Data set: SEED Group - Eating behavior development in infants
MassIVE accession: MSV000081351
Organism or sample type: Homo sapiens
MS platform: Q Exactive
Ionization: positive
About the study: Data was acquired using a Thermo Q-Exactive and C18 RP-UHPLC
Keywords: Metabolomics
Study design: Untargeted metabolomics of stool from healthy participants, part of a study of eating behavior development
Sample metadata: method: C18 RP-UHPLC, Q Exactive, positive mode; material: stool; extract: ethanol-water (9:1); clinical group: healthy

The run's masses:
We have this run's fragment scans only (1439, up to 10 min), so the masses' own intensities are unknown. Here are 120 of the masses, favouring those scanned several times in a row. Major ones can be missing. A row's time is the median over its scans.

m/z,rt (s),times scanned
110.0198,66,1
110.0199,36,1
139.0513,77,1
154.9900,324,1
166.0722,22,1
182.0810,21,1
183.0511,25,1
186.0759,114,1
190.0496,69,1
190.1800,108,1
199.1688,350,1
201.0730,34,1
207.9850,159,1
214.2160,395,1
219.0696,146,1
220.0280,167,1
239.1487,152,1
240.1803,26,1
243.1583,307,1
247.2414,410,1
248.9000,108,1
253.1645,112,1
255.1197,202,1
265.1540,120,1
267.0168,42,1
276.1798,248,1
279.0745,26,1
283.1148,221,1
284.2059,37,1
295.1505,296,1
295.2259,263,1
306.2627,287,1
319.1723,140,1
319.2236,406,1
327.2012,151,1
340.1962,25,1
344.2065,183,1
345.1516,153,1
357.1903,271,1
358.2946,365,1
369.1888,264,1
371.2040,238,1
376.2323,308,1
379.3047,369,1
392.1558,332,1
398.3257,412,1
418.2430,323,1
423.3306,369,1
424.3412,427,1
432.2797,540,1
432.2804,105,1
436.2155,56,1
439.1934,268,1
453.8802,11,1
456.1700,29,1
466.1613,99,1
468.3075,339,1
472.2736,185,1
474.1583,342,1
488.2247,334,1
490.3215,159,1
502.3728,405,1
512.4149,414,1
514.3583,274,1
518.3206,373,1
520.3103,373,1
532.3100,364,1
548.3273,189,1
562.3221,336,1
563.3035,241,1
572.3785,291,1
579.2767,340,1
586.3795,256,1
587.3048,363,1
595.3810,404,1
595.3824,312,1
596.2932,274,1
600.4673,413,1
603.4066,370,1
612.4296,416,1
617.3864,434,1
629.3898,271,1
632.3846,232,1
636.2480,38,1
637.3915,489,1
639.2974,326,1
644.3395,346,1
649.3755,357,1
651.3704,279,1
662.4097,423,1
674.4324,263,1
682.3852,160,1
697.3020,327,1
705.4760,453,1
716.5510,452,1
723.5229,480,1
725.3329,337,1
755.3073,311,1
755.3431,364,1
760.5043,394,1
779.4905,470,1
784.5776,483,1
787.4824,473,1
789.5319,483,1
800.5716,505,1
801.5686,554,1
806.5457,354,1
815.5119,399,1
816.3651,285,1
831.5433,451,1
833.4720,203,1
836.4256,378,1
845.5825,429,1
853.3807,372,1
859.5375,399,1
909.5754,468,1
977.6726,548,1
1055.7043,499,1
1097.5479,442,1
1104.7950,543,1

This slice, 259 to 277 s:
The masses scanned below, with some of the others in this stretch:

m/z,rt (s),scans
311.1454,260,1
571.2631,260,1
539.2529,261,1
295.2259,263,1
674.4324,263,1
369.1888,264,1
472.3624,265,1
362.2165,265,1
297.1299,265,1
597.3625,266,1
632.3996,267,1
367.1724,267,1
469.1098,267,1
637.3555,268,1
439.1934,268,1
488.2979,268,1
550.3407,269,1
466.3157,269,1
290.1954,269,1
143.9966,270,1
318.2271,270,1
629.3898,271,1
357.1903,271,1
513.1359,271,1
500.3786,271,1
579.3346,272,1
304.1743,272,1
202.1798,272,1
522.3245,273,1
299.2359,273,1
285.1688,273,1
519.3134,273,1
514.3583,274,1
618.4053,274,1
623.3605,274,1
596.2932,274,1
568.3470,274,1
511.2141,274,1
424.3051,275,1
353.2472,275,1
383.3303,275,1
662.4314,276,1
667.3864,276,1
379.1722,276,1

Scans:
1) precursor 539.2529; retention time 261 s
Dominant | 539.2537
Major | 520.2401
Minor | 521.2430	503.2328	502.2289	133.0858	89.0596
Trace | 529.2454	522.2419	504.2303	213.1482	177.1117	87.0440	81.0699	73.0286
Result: Losses from the precursor: H2O to 521.2430, 2 H2O to 503.2328. Small ions: 89.0596 C4H9O2+, 87.0440 C4H7O2+, 81.0699 C6H9+, 73.0286 C3H5O2+.

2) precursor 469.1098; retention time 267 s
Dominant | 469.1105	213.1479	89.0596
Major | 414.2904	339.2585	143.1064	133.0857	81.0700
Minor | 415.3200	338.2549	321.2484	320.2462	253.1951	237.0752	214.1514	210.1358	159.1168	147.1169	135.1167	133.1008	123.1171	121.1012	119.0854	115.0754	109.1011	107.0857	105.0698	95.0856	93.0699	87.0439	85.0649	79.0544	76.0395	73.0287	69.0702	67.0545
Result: Small ions: 159.1168 C12H15+, 147.1169 C11H15+, 143.1064 C8H15O2+, 135.1167 C10H15+, 123.1171 C9H15+, 121.1012 C9H13+, 119.0854 C9H11+, 115.0754 C6H11O2+, 109.1011 C8H13+, 107.0857 C8H11+, 105.0698 C8H9+, 95.0856 C7H11+, 93.0699 C7H9+, 89.0596 C4H9O2+, 87.0439 C4H7O2+, 85.0649 C5H9O+, 81.0700 C6H9+, 79.0544 C6H7+, 76.0395 C2H6NO2+, 73.0287 C3H5O2+, 69.0702 C5H9+, 67.0545 C5H7+.

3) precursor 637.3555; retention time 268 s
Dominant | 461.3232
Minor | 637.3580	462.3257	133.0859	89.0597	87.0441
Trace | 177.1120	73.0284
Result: Tentative composition C32H54NaO11+. Another ion of the same compound would help confirm this.
Peaks:
m/z 73.0284 C3H5O2+
m/z 87.0441 C4H7O2+
m/z 89.0597 C4H9O2+
m/z 461.3232 C26H46NaO5+ loss of C6H8O6
m/z 637.3580 C32H54NaO11+ precursor

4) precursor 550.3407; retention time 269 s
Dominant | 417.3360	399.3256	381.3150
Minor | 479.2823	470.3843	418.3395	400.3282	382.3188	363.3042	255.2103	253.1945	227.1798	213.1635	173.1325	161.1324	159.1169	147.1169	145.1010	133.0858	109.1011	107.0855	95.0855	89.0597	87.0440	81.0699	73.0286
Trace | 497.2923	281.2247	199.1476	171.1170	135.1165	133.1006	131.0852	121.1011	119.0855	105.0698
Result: Ion C27H52NO8S+, likely [M+NH4]+ of C27H48O8S; structure open.

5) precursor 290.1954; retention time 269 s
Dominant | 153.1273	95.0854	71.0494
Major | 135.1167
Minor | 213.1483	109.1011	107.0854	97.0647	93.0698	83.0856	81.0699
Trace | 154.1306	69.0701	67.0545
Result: Ion C14H28NO5+, likely [M+NH4]+ of C14H24O5; structure open.
Peaks:
m/z 67.0545 C5H7+
m/z 71.0494 C4H7O+
m/z 81.0699 C6H9+
m/z 83.0856 C6H11+
m/z 93.0698 C7H9+
m/z 95.0854 C7H11+ loss of C7H17NO5
m/z 97.0647 C6H9O+ loss of C8H19NO4
m/z 107.0854 C8H11+
m/z 109.1011 C8H13+ loss of C6H15NO5
m/z 135.1167 C10H15+
m/z 153.1273 C10H17O+ loss of C4H11NO4
m/z 213.1483 C12H21O3+ loss of C2H7NO2

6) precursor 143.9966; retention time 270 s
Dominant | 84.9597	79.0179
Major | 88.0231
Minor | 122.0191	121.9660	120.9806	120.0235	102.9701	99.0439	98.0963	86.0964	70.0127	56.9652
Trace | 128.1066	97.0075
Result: Small ions: 79.0179 C5H3O+.

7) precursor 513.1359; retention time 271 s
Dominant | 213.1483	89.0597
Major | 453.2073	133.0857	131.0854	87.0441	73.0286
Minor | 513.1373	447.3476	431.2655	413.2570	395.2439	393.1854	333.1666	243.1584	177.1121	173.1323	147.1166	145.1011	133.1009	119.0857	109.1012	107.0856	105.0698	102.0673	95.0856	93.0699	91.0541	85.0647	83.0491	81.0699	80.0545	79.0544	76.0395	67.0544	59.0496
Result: Small ions: 173.1323 C13H17+, 147.1166 C11H15+, 145.1011 C11H13+, 131.0854 C10H11+, 119.0857 C9H11+, 109.1012 C8H13+, 107.0856 C8H11+, 105.0698 C8H9+, 95.0856 C7H11+, 93.0699 C7H9+, 91.0541 C7H7+, 89.0597 C4H9O2+, 87.0441 C4H7O2+, 85.0647 C5H9O+, 83.0491 C5H7O+, 81.0699 C6H9+, 79.0544 C6H7+, 76.0395 C2H6NO2+, 73.0286 C3H5O2+, 67.0544 C5H7+, 59.0496 C3H7O+.

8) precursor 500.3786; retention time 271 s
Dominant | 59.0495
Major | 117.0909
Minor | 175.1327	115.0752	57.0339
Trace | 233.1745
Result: Likely PPG (8), CC(O)COC(C)COC(C)COC(C)COC(C)COC(C)COC(C)COC(C)CO (C24H50O9, [M+NH4]+). Class: Organooxygen compounds.
Peaks:
m/z 57.0339 C3H5O+
m/z 59.0495 C3H7O+
m/z 115.0752 C6H11O2+
m/z 117.0909 C6H13O2+
m/z 175.1327 C9H19O3+
m/z 233.1745 C12H25O4+
Candidates for C24H50O9 [M+NH4]+, with the chance of each:
72% PPG (8), CC(O)COC(C)COC(C)COC(C)COC(C)COC(C)COC(C)COC(C)CO
6% CC(O)COC(C)COC(C)COC(C)COCC(C)OCC(C)OCC(C)OCC(C)O
22% not listed

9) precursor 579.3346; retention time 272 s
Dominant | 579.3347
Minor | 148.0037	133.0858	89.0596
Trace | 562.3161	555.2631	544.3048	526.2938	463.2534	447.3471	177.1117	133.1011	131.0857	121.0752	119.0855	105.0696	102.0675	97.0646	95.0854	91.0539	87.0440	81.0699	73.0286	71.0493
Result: Ion formula C26H52NaO12+; adduct and structure open. Class: Fatty Acyls. Another ion of the same compound would help confirm this.
Peaks:
m/z 71.0493 C4H7O+
m/z 73.0286 C3H5O2+
m/z 81.0699 C6H9+
m/z 87.0440 C4H7O2+
m/z 89.0596 C4H9O2+
m/z 91.0539 C7H7+
m/z 95.0854 C7H11+
m/z 97.0646 C6H9O+
m/z 105.0696 C8H9+
m/z 119.0855 C9H11+
m/z 131.0857 C10H11+
m/z 177.1117 C8H17O4+
m/z 579.3347 C26H52NaO12+ precursor

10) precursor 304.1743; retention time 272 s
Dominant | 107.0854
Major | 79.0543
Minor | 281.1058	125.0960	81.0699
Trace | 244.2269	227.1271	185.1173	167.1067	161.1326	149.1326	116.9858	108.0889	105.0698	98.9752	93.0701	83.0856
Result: Ion C14H26NO6+, likely [M+NH4]+ of C14H22O6; structure open. Class: Carboxylic acids and derivatives.
Peaks:
m/z 79.0543 C6H7+
m/z 81.0699 C6H9+
m/z 83.0856 C6H11+
m/z 107.0854 C8H11+ loss of C6H15NO6
m/z 125.0960 C8H13O+ loss of C6H13NO5

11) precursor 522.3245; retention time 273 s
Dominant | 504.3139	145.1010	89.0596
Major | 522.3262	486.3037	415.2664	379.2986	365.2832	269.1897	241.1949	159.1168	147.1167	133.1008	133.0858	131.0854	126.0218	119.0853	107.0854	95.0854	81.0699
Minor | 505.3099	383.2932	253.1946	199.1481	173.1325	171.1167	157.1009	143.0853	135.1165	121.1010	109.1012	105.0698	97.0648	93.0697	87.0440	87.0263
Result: Tentative composition C29H48NO5S+.
Peaks:
m/z 81.0699 C6H9+
m/z 87.0263 C4H7S+
m/z 87.0440 C4H7O2+
m/z 93.0697 C7H9+
m/z 95.0854 C7H11+
m/z 97.0648 C6H9O+
m/z 105.0698 C8H9+
m/z 107.0854 C8H11+
m/z 109.1012 C8H13+
m/z 119.0853 C9H11+
m/z 121.1010 C9H13+
m/z 126.0218 C2H8NO3S+
m/z 131.0854 C10H11+
m/z 135.1165 C10H15+
m/z 143.0853 C11H11+
m/z 145.1010 C11H13+
m/z 147.1167 C11H15+
m/z 157.1009 C12H13+
m/z 159.1168 C12H15+
m/z 171.1167 C13H15+
m/z 173.1325 C13H17+
m/z 199.1481 C15H19+
m/z 241.1949 C18H25+
m/z 253.1946 C19H25+
m/z 269.1897 C19H25O+
m/z 365.2832 C26H37O+
m/z 379.2986 C27H39O+
m/z 383.2932 C26H39O2+ loss of C3H9NO3S
m/z 415.2664 C26H39O2S+ loss of C3H9NO3
m/z 486.3037 C29H44NO3S+ loss of 2 H2O
m/z 504.3139 C29H46NO4S+ loss of H2O
m/z 522.3262 C29H48NO5S+ precursor

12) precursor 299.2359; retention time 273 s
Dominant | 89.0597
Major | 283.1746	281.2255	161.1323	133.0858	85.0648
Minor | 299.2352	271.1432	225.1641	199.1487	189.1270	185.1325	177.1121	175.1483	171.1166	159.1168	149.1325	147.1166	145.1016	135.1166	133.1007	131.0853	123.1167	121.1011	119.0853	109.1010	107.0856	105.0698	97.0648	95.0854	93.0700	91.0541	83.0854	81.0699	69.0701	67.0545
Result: Tentative composition C21H31O+.
Peaks:
m/z 67.0545 C5H7+
m/z 69.0701 C5H9+
m/z 81.0699 C6H9+
m/z 83.0854 C6H11+
m/z 85.0648 C5H9O+
m/z 91.0541 C7H7+
m/z 93.0700 C7H9+
m/z 95.0854 C7H11+
m/z 97.0648 C6H9O+
m/z 105.0698 C8H9+ loss of C13H22O
m/z 107.0856 C8H11+ loss of C13H20O
m/z 109.1010 C8H13+ loss of C13H18O
m/z 119.0853 C9H11+ loss of C12H20O
m/z 121.1011 C9H13+ loss of C12H18O
m/z 123.1167 C9H15+ loss of C12H16O
m/z 131.0853 C10H11+ loss of C11H20O
m/z 135.1166 C10H15+ loss of C11H16O
m/z 145.1016 C11H13+ loss of C10H18O
m/z 147.1166 C11H15+ loss of C10H16O
m/z 149.1325 C11H17+ loss of C10H14O
m/z 159.1168 C12H15+ loss of C9H16O
m/z 161.1323 C12H17+ loss of C9H14O
m/z 171.1166 C13H15+ loss of C8H16O
m/z 175.1483 C13H19+ loss of C8H12O
m/z 185.1325 C14H17+ loss of C7H14O
m/z 189.1270 C13H17O+ loss of C8H14
m/z 199.1487 C15H19+ loss of C6H12O
m/z 225.1641 C17H21+ loss of C4H10O
m/z 281.2255 C21H29+ loss of H2O
m/z 299.2352 C21H31O+ precursor
Candidates, with the chance of each:
25% 5beta-pregnan-3,20-dione, CC(=O)C1CCC2C3CCC4CC(=O)CCC4(C)C3CCC12C as [M+H-H2O]+
13% CC(=O)C1CCC2C3C=CC4=CCCCC4(C)C3CCC12C as [M+H]+
8% C=C1CCCCC1=CC=C1CCCC2(C)C(C(C)=O)CCC12 as [M+H]+
54% not listed

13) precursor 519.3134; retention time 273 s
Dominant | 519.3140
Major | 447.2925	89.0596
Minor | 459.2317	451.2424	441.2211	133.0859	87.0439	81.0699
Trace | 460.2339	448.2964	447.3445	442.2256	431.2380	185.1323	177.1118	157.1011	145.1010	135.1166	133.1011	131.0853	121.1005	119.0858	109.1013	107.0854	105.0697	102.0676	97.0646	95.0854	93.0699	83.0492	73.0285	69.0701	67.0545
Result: Ion C24H48NaO10+, likely [M+Na]+ of C24H48O10; structure open.
Peaks:
m/z 67.0545 C5H7+
m/z 73.0285 C3H5O2+
m/z 81.0699 C6H9+
m/z 83.0492 C5H7O+
m/z 87.0439 C4H7O2+
m/z 89.0596 C4H9O2+
m/z 93.0699 C7H9+
m/z 95.0854 C7H11+
m/z 97.0646 C6H9O+
m/z 105.0697 C8H9+
m/z 107.0854 C8H11+
m/z 109.1013 C8H13+
m/z 119.0858 C9H11+
m/z 121.1005 C9H13+
m/z 131.0853 C10H11+
m/z 145.1010 C11H13+
m/z 157.1011 C12H13+
m/z 177.1118 C8H17O4+
m/z 185.1323 C14H17+
m/z 447.2925 C21H44NaO8+ loss of C3H4O2
m/z 519.3140 C24H48NaO10+ precursor
Candidates for C24H48O10 [M+Na]+, with the chance of each:
28% CCCCCCCOCCOCCOCCOCCOCCOCCOCCOCCC(=O)O
5% CCCCCCCCCCCC(=O)OCC(O)COCC(O)COCC(O)COCC(O)CO
4% CCCCCCC(OCC(O)CO)C(O)C(O)C(CCCCCCCC(=O)O)OCC(O)CO
63% not listed

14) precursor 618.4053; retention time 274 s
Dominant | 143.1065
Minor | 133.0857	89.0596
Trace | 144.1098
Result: Likely CCCCCC(=O)OCCOCCOCCOCCOCCOCCOCCOCCOCCOCCOCCO (C28H56O13, [M+NH4]+).
Peaks:
m/z 89.0596 C4H9O2+ (*CCOCCO)
m/z 143.1065 C8H15O2+ (*CCOC(=O)CCCCC)
Candidates for C28H56O13 [M+NH4]+, with the chance of each:
72% CCCCCC(=O)OCCOCCOCCOCCOCCOCCOCCOCCOCCOCCOCCO
3% CCC(C)(C)C(=O)OCCOCCOCCOCCOCCOCCOCCOCCOCCOCCOCCO
25% not listed

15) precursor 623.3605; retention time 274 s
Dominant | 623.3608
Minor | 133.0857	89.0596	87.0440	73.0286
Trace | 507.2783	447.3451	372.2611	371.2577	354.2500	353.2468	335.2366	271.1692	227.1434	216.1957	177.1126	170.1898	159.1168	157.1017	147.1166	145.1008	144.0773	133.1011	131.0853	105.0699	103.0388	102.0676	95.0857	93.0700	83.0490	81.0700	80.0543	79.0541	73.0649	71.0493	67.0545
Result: Appears at about the same time as scan 14, and together they fit one molecule, C28H56O13, as [M+NH4]+ there and [M+Na]+ here. Tentatively CCCCCC(=O)OCCOCCOCCOCCOCCOCCOCCOCCOCCOCCOCCO (C28H56O13, [M+Na]+). Another ion of the same compound would help confirm this.
Peaks:
m/z 67.0545 C5H7+
m/z 73.0286 C3H5O2+
m/z 73.0649 C4H9O+
m/z 79.0541 C6H7+
m/z 81.0700 C6H9+
m/z 87.0440 C4H7O2+
m/z 89.0596 C4H9O2+
m/z 95.0857 C7H11+
m/z 103.0388 C4H7O3+
m/z 131.0853 C10H11+
m/z 145.1008 C11H13+
m/z 157.1017 C12H13+
m/z 177.1126 C8H17O4+
m/z 271.1692 C18H23O2+
m/z 335.2366 C24H31O+
m/z 507.2783 C22H44NaO11+ loss of C6H12O2
m/z 623.3608 C28H56NaO13+ precursor

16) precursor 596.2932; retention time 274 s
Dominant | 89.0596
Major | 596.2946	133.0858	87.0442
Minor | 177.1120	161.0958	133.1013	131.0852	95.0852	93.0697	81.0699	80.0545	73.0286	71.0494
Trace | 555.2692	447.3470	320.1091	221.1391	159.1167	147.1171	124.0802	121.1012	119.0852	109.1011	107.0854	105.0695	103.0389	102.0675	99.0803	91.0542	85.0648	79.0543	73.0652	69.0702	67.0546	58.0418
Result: Small ions: 131.0852 C10H11+, 95.0852 C7H11+, 93.0697 C7H9+, 89.0596 C4H9O2+, 87.0442 C4H7O2+, 81.0699 C6H9+, 73.0286 C3H5O2+, 71.0494 C4H7O+.

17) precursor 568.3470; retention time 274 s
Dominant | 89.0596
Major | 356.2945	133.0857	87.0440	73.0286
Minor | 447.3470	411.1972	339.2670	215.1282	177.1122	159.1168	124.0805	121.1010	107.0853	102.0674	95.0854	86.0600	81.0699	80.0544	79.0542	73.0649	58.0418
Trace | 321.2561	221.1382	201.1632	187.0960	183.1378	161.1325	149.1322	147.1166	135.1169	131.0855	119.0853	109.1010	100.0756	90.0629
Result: Ion C30H50NO9+, likely [M+H]+ of C30H49NO9; structure open.
Peaks:
m/z 73.0286 C3H5O2+
m/z 73.0649 C4H9O+
m/z 79.0542 C6H7+
m/z 81.0699 C6H9+
m/z 86.0600 C4H8NO+
m/z 87.0440 C4H7O2+
m/z 89.0596 C4H9O2+
m/z 95.0854 C7H11+
m/z 100.0756 C5H10NO+
m/z 107.0853 C8H11+
m/z 109.1010 C8H13+
m/z 119.0853 C9H11+
m/z 121.1010 C9H13+
m/z 135.1169 C10H15+
m/z 147.1166 C11H15+
m/z 149.1322 C11H17+
m/z 159.1168 C12H15+
m/z 161.1325 C12H17+
m/z 177.1122 C8H17O4+
m/z 187.0960 C9H15O4+
m/z 215.1282 C11H19O4+
m/z 221.1382 C10H21O5+
m/z 339.2670 C24H35O+
m/z 356.2945 C24H38NO+
m/z 447.3470 C28H47O4+ loss of C2H3NO5
Candidates for C30H49NO9 [M+H]+, with the chance of each:
12% CC(CCC(N)=O)C1CCC2C3C(O)CC4CC(OC5OC(C(=O)O)C(O)C(O)C5O)CCC4(C)C3CCC12C (in silico)
88% not listed

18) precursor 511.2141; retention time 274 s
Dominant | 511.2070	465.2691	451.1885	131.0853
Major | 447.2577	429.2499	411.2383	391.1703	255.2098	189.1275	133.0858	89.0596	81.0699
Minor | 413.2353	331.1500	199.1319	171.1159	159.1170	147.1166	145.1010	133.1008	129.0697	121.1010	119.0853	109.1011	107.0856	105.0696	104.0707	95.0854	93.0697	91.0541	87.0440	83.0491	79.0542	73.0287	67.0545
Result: Losses from the precursor: C6H12O6 to 331.1500. Small ions: 171.1159 C13H15+, 159.1170 C12H15+, 147.1166 C11H15+, 145.1010 C11H13+, 131.0853 C10H11+, 129.0697 C10H9+, 121.1010 C9H13+, 119.0853 C9H11+, 109.1011 C8H13+, 107.0856 C8H11+, 105.0696 C8H9+, 104.0707 C4H10NO2+, 95.0854 C7H11+, 93.0697 C7H9+, 91.0541 C7H7+, 89.0596 C4H9O2+, 87.0440 C4H7O2+, 83.0491 C5H7O+, 81.0699 C6H9+, 79.0542 C6H7+, 73.0287 C3H5O2+, 67.0545 C5H7+.

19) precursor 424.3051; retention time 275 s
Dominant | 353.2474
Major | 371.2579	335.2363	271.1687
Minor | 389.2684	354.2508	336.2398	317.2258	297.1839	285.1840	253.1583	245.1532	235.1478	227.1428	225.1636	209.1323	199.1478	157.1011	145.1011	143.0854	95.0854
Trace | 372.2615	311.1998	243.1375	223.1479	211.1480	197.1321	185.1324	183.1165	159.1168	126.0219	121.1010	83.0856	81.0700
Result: Tentatively 7-Ketodeoxycholic acid, CC(CCC(=O)O)C1CCC2C3C(=O)CC4CC(O)CCC4(C)C3CC(O)C12C (C24H38O5, [M+NH4]+). Class: Steroids and steroid derivatives.
Peaks:
m/z 95.0854 C7H11+
m/z 143.0854 C11H11+
m/z 145.1011 C11H13+
m/z 157.1011 C12H13+
m/z 183.1165 C14H15+
m/z 185.1324 C14H17+
m/z 199.1478 C15H19+
m/z 209.1323 C16H17+
m/z 225.1636 C17H21+
m/z 227.1428 C16H19O+
m/z 311.1998 C21H27O2+
m/z 335.2363 C24H31O+
m/z 353.2474 C24H33O2+
m/z 371.2579 C24H35O3+ loss of 2 H2O + NH3
m/z 389.2684 C24H37O4+ loss of H2O + NH3
Candidates for C24H38O5 [M+NH4]+, with the chance of each:
67% 7-Ketodeoxycholic acid, CC(CCC(=O)O)C1CCC2C3C(=O)CC4CC(O)CCC4(C)C3CC(O)C12C
33% not listed

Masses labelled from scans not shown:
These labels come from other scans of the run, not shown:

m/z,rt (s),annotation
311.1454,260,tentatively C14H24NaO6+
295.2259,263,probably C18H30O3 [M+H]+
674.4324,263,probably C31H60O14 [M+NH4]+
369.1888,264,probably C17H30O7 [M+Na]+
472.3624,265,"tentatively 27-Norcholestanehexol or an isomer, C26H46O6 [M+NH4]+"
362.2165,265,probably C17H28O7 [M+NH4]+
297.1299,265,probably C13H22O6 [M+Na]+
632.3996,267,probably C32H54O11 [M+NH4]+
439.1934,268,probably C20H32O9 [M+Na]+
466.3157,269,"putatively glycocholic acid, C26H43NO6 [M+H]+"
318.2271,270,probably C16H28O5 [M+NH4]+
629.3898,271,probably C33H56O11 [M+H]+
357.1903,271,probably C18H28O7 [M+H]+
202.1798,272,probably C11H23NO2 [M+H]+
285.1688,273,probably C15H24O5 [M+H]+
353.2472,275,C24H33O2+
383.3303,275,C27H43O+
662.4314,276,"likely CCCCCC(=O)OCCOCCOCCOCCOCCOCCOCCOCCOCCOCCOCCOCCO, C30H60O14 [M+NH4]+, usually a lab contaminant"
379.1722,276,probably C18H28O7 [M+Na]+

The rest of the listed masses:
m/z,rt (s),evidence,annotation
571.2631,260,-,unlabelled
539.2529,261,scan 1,unlabelled
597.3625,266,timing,probably [M+H-H2O]+ of the molecule that gives 632.3996 (C32H54O11)
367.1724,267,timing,probably [M+Na]+ of the molecule that gives 362.2165 (C17H28O7)
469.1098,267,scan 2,unlabelled
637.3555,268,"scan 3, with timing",probably [M+Na]+ of the molecule that gives 632.3996 (C32H54O11)
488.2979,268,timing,probably [M+Na]+ of the molecule that gives 466.3157 (putatively glycocholic acid)
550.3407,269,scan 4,probably C27H48O8S [M+NH4]+
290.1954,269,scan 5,probably C14H24O5 [M+NH4]+
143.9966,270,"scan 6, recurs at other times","unlabelled (perhaps background, or a peak's tail)"
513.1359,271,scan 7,unlabelled
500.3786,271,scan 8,"likely PPG (8), C24H50O9 [M+NH4]+, usually a lab contaminant"
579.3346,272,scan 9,probably C26H52NaO12+
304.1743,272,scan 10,probably C14H22O6 [M+NH4]+
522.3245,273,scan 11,tentatively C29H48NO5S+
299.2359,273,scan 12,tentatively C21H31O+
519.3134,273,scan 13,probably C24H48O10 [M+Na]+
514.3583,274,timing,probably [M+NH4]+ of the molecule that gives 519.3134 (C24H48O10)
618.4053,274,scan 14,"likely CCCCCC(=O)OCCOCCOCCOCCOCCOCCOCCOCCOCCOCCOCCO, C28H56O13 [M+NH4]+, usually a lab contaminant"
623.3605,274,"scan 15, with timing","probably [M+Na]+ of the molecule that gives 618.4053 (likely CCCCCC(=O)OCCOCCOCCOCCOCCOCCOCCOCCOCCOCCOCCO), usually a lab contaminant"
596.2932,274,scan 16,unlabelled
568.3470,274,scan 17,probably C30H49NO9 [M+H]+
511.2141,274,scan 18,unlabelled
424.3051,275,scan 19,"tentatively 7-Ketodeoxycholic acid, C24H38O5 [M+NH4]+"
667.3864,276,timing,"probably [M+Na]+ of the molecule that gives 662.4314 (C30H60O14), usually a lab contaminant"

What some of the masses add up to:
- At 265 s, 2 masses probably come from one molecule, C17H28O7: 362.2165 [M+NH4]+ and 367.1724 [M+Na]+.
- At 267 s, 3 masses probably come from one molecule, C32H54O11: 632.3996 [M+NH4]+, 637.3555 [M+Na]+ and 597.3625 [M+H-H2O]+.
- At 269 s, 2 masses probably come from one molecule, putatively glycocholic acid (C26H43NO6): 466.3157 [M+H]+ and 488.2979 [M+Na]+.
- At 273 s, 2 masses probably come from one molecule, C24H48O10: 519.3134 [M+Na]+ and 514.3583 [M+NH4]+.
- At 274 s, 2 masses probably come from one molecule, likely CCCCCC(=O)OCCOCCOCCOCCOCCOCCOCCOCCOCCOCCOCCO (C28H56O13), usually a lab contaminant: 618.4053 [M+NH4]+ and 623.3605 [M+Na]+.
- At 276 s, 2 masses probably come from one molecule, likely CCCCCC(=O)OCCOCCOCCOCCOCCOCCOCCOCCOCCOCCOCCOCCO (C30H60O14), usually a lab contaminant: 662.4314 [M+NH4]+ and 667.3864 [M+Na]+.